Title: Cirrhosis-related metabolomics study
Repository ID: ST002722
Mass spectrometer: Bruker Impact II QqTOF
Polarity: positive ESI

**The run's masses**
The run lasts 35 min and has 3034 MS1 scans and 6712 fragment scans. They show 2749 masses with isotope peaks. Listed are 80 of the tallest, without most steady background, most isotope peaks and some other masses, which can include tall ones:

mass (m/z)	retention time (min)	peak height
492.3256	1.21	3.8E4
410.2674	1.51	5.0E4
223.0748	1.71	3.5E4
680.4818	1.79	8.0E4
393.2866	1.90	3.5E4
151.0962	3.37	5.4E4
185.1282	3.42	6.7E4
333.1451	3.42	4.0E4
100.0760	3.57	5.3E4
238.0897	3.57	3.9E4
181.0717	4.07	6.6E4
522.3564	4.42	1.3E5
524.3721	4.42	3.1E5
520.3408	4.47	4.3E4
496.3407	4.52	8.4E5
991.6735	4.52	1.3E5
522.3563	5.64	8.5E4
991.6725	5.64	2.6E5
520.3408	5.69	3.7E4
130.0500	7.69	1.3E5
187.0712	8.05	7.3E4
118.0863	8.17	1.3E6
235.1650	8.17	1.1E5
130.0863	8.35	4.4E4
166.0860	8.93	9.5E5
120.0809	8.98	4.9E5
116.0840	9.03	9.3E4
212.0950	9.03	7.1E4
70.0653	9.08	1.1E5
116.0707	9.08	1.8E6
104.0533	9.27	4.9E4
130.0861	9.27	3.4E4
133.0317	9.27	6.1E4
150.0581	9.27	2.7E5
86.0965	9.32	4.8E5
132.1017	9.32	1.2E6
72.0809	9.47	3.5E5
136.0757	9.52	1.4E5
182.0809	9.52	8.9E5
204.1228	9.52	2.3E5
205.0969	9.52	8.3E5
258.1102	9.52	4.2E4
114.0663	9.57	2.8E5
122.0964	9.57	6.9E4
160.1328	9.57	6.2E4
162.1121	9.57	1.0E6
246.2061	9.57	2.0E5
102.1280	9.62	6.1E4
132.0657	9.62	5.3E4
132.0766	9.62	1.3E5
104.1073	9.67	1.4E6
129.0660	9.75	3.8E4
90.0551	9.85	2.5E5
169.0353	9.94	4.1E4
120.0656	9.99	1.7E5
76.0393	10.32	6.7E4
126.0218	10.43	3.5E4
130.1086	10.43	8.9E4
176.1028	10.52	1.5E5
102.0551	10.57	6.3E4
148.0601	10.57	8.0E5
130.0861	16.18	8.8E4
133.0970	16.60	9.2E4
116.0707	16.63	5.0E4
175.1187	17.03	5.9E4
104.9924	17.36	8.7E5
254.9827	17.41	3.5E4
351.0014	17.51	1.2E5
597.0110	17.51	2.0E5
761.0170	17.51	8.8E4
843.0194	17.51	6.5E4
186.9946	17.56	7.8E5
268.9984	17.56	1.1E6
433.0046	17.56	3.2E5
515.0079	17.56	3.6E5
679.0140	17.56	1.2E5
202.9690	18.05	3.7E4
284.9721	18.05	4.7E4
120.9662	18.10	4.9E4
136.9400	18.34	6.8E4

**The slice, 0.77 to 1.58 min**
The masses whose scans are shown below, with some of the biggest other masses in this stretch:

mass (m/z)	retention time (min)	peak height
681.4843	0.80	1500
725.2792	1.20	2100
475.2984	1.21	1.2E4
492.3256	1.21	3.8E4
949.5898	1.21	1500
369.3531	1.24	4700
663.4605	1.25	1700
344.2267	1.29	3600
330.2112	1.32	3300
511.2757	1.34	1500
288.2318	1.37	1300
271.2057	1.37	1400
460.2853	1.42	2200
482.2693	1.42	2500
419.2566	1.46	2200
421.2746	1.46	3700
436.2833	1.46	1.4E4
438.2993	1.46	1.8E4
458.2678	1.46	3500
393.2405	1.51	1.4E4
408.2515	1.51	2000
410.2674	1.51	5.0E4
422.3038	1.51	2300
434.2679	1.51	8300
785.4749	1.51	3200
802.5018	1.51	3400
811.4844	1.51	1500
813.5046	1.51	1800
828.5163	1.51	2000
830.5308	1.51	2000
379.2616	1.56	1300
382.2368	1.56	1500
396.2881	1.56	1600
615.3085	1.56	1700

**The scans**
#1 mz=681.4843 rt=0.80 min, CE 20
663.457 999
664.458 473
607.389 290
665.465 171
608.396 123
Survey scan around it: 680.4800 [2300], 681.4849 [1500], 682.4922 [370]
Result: Tentative formulas, best first: C41H65N2O6+ 0.11.

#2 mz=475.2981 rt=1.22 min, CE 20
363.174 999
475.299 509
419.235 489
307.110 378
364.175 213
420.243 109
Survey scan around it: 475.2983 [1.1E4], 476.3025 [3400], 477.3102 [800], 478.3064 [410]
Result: [M+H]+ of C28H43O4P; best candidate, uncertain: bis(2,4-ditert-butylphenyl) hydrogen phosphate, CC(C)(C)c1ccc(OP(=O)(O)Oc2ccc(C(C)(C)C)cc2C(C)(C)C)c(C(C)(C)C)c1. Likely class: Organic phosphoric acids and derivatives.
Fragment ions: 307.110: C16H20O4P+ | 363.174: C20H28O4P+ | 419.235: C24H36O4P+ | 475.299: C28H44O4P+ precursor
Structure candidates for C28H43O4P [M+H]+, most likely first: bis(2,4-ditert-butylphenyl) hydrogen phosphate, CC(C)(C)c1ccc(OP(=O)(O)Oc2ccc(C(C)(C)C)cc2C(C)(C)C)c(C(C)(C)C)c1, p=0.56 | not listed, p=0.44

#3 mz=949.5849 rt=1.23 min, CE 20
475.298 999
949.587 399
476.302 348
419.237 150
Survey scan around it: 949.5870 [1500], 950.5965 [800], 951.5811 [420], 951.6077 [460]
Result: Comes out with scan 2, and together they fit one molecule, C28H43O4P, as [M+H]+ there and [2M+H]+ here. The ion is then C56H87O8P2+.

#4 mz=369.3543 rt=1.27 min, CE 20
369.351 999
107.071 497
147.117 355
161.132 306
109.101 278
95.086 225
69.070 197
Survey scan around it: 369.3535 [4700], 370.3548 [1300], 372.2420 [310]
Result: Tentative composition C27H45+.
Fragment ions: 69.070: C5H9+ | 95.086: C7H11+ | 109.101: C8H13+ | 147.117: C11H15+ | 161.132: C12H17+ | 369.351: C27H45+ precursor

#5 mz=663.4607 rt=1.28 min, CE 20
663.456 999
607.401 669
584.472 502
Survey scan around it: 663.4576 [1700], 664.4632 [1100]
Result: Composition C42H64O4P+; not identified further. A better scan would help confirm this.

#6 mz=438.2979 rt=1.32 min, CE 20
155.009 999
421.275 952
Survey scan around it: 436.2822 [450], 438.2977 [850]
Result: Tentative composition C21H45NO6P+. Another ion of the same compound would help confirm this.
Fragment ions: 155.009: C3H8O5P+ | 421.275: C21H42O6P+

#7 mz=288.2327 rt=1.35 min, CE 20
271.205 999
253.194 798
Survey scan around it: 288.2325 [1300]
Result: Composition C19H30NO+; not identified further.
Fragment ions: 253.194: C19H25+ | 271.205: C19H27O+

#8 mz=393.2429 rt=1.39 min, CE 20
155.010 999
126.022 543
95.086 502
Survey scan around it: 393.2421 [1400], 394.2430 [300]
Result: Tentatively CPA(16:0/0:0), CCCCCCCCCCCCCCCC(=O)OCC1COP(=O)(O)O1 or a related isomer (C19H37O6P, [M+H]+).
Fragment ions: 95.086: C7H11+ | 155.010: C3H8O5P+

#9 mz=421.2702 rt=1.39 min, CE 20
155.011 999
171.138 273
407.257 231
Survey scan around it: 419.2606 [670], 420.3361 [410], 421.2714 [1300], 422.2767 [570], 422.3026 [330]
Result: Elutes with scan 6, whose fragments include this mass, so it may be a piece formed before the scan. Going by this scan only: A weak lead: LPA O-18:2, C21H41O6P, [M+H]+. A better scan would help confirm this.
Fragment ions: 155.011: C3H8O5P+ | 171.138: C10H19O2+ | 407.257: C20H40O6P+

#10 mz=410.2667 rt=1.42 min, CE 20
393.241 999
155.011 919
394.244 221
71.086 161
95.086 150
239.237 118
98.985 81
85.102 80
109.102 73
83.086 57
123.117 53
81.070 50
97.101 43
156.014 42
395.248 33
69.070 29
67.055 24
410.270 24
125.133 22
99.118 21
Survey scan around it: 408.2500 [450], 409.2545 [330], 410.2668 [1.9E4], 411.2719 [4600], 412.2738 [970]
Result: Comes out with scan 8, and the two masses fit one molecule, C19H37O6P, as [M+H]+ there and [M+NH4]+ here. Tentatively CPA(16:0/0:0), CCCCCCCCCCCCCCCC(=O)OCC1COP(=O)(O)O1 or a related isomer (C19H37O6P, [M+NH4]+). Likely class: Glycerophospholipids.
Fragment ions: 71.086: C5H11+ | 81.070: C6H9+ | 83.086: C6H11+ | 85.102: C6H13+ | 95.086: C7H11+ | 97.101: C7H13+ | 98.985: H4O4P+ | 109.102: C8H13+ | 123.117: C9H15+ | 155.011: C3H8O5P+ | 239.237: C16H31O+ | 393.241: C19H38O6P+ | 410.270: C19H41NO6P+ precursor

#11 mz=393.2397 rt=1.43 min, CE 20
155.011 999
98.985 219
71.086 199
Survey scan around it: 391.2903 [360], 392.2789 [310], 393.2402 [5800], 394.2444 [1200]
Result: C19H38O6P+; most likely C19H37O6P as [M+H]+. No structure assigned. Likely class: Glycerophospholipids.
Fragment ions: 71.086: C5H11+ | 98.985: H4O4P+ | 155.011: C3H8O5P+
Structure candidates for C19H37O6P [M+H]+, most likely first: CPA(16:0/0:0), CCCCCCCCCCCCCCCC(=O)OCC1COP(=O)(O)O1, p=0.44 | O=P(O)(O)OCC1COC2(CCCCCCCCCCCCCCC2)O1, p=0.05 | not listed, p=0.51

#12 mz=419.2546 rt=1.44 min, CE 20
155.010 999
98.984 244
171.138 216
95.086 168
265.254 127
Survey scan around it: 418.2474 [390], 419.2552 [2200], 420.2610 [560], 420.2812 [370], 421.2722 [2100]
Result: Tentative composition C21H40O6P+.
Fragment ions: 95.086: C7H11+ | 98.984: H4O4P+ | 155.010: C3H8O5P+ | 171.138: C10H19O2+ | 265.254: C18H33O+
Structure candidates for C21H39O6P [M+H]+, most likely first: CPA(18:1(9Z)/0:0), CCCCCCCCC=CCCCCCCCC(=O)OCC1COP(=O)(O)O1, p=0.36 | CPA(18:1(11Z)/0:0), CCCCCCC=CCCCCCCCCCC(=O)OCC1COP(=O)(O)O1, p=0.07 | not listed, p=0.57

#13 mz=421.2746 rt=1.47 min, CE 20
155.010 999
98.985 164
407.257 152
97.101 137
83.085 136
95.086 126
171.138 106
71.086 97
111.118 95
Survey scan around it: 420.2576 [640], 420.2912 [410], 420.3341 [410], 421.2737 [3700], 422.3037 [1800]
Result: Comes out with scan 6, whose fragments include this mass, so it may be a piece formed before the scan. Without that clue: A weak lead: LPA O-18:2, C21H41O6P, [M+H]+.
Fragment ions: 71.086: C5H11+ | 83.085: C6H11+ | 95.086: C7H11+ | 97.101: C7H13+ | 98.985: H4O4P+ | 111.118: C8H15+ | 155.010: C3H8O5P+ | 171.138: C10H19O2+ | 407.257: C20H40O6P+

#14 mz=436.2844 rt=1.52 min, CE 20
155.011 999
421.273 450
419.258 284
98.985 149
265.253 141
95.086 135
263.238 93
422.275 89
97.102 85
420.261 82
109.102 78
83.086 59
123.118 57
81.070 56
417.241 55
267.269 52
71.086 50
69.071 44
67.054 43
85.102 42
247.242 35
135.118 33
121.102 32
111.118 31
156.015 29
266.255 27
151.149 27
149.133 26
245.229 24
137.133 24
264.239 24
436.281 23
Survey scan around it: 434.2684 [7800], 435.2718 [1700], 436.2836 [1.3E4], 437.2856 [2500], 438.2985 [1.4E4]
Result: Tentative composition C21H43NO6P+.
Fragment ions: 67.054: C5H7+ | 69.071: C5H9+ | 71.086: C5H11+ | 81.070: C6H9+ | 83.086: C6H11+ | 85.102: C6H13+ | 95.086: C7H11+ | 97.102: C7H13+ | 98.985: H4O4P+ | 109.102: C8H13+ | 123.118: C9H15+ | 155.011: C3H8O5P+ | 263.238: C18H31O+ | 265.253: C18H33O+ | 267.269: C18H35O+ | 419.258: C21H40O6P+ | 436.281: C21H43NO6P+ precursor

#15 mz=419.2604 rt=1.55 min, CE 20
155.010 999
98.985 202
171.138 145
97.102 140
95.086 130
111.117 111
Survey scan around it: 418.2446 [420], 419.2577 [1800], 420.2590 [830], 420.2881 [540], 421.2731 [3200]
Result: Elutes with scan 14, and together they fit one molecule, C21H42NO6P, as [M+H]+ there and [M+H-NH3]+ here. The ion is then C21H40O6P+.
Fragment ions: 95.086: C7H11+ | 97.102: C7H13+ | 98.985: H4O4P+ | 111.117: C8H15+ | 155.010: C3H8O5P+ | 171.138: C10H19O2+

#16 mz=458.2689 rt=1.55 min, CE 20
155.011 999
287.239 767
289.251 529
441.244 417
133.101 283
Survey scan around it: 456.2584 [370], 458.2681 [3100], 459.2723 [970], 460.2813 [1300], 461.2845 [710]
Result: Comes out with scan 14, and the two masses fit one molecule, C21H42NO6P, as [M+H]+ there and [M+Na]+ here. The ion is then C21H42NNaO6P+.
Fragment ions: 133.101: C10H13+

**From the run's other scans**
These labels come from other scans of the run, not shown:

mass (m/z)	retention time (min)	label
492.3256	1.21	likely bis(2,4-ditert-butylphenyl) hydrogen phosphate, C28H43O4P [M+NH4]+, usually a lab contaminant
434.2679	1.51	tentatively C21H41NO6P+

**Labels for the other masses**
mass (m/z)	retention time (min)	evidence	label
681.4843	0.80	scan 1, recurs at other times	no label (perhaps background, or a peak's tail)
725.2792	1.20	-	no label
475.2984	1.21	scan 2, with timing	probably [M+H]+ of the molecule that gives 492.3256 (C28H43O4P), usually a lab contaminant
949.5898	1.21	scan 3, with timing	probably [2M+H]+ of the molecule that gives 492.3256 (C28H43O4P), usually a lab contaminant
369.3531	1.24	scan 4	tentatively C27H45+
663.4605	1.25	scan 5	probably C42H64O4P+
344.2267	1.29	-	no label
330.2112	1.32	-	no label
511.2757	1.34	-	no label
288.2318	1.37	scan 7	C19H30NO+
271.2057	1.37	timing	probably an in-source fragment of the molecule that gives 288.2318 (C19H30NO+)
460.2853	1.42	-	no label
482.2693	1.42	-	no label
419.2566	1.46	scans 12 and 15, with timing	probably [M+H-NH3]+ of the molecule that gives 436.2833 (tentatively C21H42NO6P)
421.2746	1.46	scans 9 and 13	tentatively LPA O-18:2, C21H41O6P [M+H]+
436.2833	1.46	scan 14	tentatively C21H43NO6P+, which with 458.2678 and 419.2566 fits [M+H]+ of C21H42NO6P
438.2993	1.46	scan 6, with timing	probably [M+NH4]+ of the molecule that gives 421.2746 (tentatively LPA O-18:2)
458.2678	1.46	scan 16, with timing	probably [M+Na]+ of the molecule that gives 436.2833 (tentatively C21H42NO6P)
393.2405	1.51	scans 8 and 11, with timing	probably [M+H]+ of the molecule that gives 410.2674 (tentatively CPA(16:0/0:0) or an isomer)
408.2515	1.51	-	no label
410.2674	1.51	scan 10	tentatively CPA(16:0/0:0) or an isomer, C19H37O6P [M+NH4]+
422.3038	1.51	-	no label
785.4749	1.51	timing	probably [2M+H]+ of the molecule that gives 410.2674 (tentatively CPA(16:0/0:0) or an isomer)
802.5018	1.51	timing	probably [2M+NH4]+ of the molecule that gives 410.2674 (tentatively CPA(16:0/0:0) or an isomer)
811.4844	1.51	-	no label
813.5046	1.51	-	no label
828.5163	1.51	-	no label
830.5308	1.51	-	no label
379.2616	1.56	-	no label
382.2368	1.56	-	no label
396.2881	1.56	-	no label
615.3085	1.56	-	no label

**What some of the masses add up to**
- At 1.21 min, 3 masses probably come from one molecule, likely bis(2,4-ditert-butylphenyl) hydrogen phosphate (C28H43O4P), usually a lab contaminant: 492.3256 [M+NH4]+, 475.2984 [M+H]+ and 949.5898 [2M+H]+.
- At 1.46 min, 2 masses probably come from one molecule, tentatively LPA O-18:2 (C21H41O6P): 421.2746 [M+H]+ and 438.2993 [M+NH4]+.
- At 1.46 min, 3 masses probably come from one molecule, C21H42NO6P: 436.2833 [M+H]+, 458.2678 [M+Na]+ and 419.2566 [M+H-NH3]+.
- At 1.51 min, 4 masses probably come from one molecule, tentatively CPA(16:0/0:0) or an isomer (C19H37O6P): 410.2674 [M+NH4]+, 393.2405 [M+H]+, 785.4749 [2M+H]+ and 802.5018 [2M+NH4]+.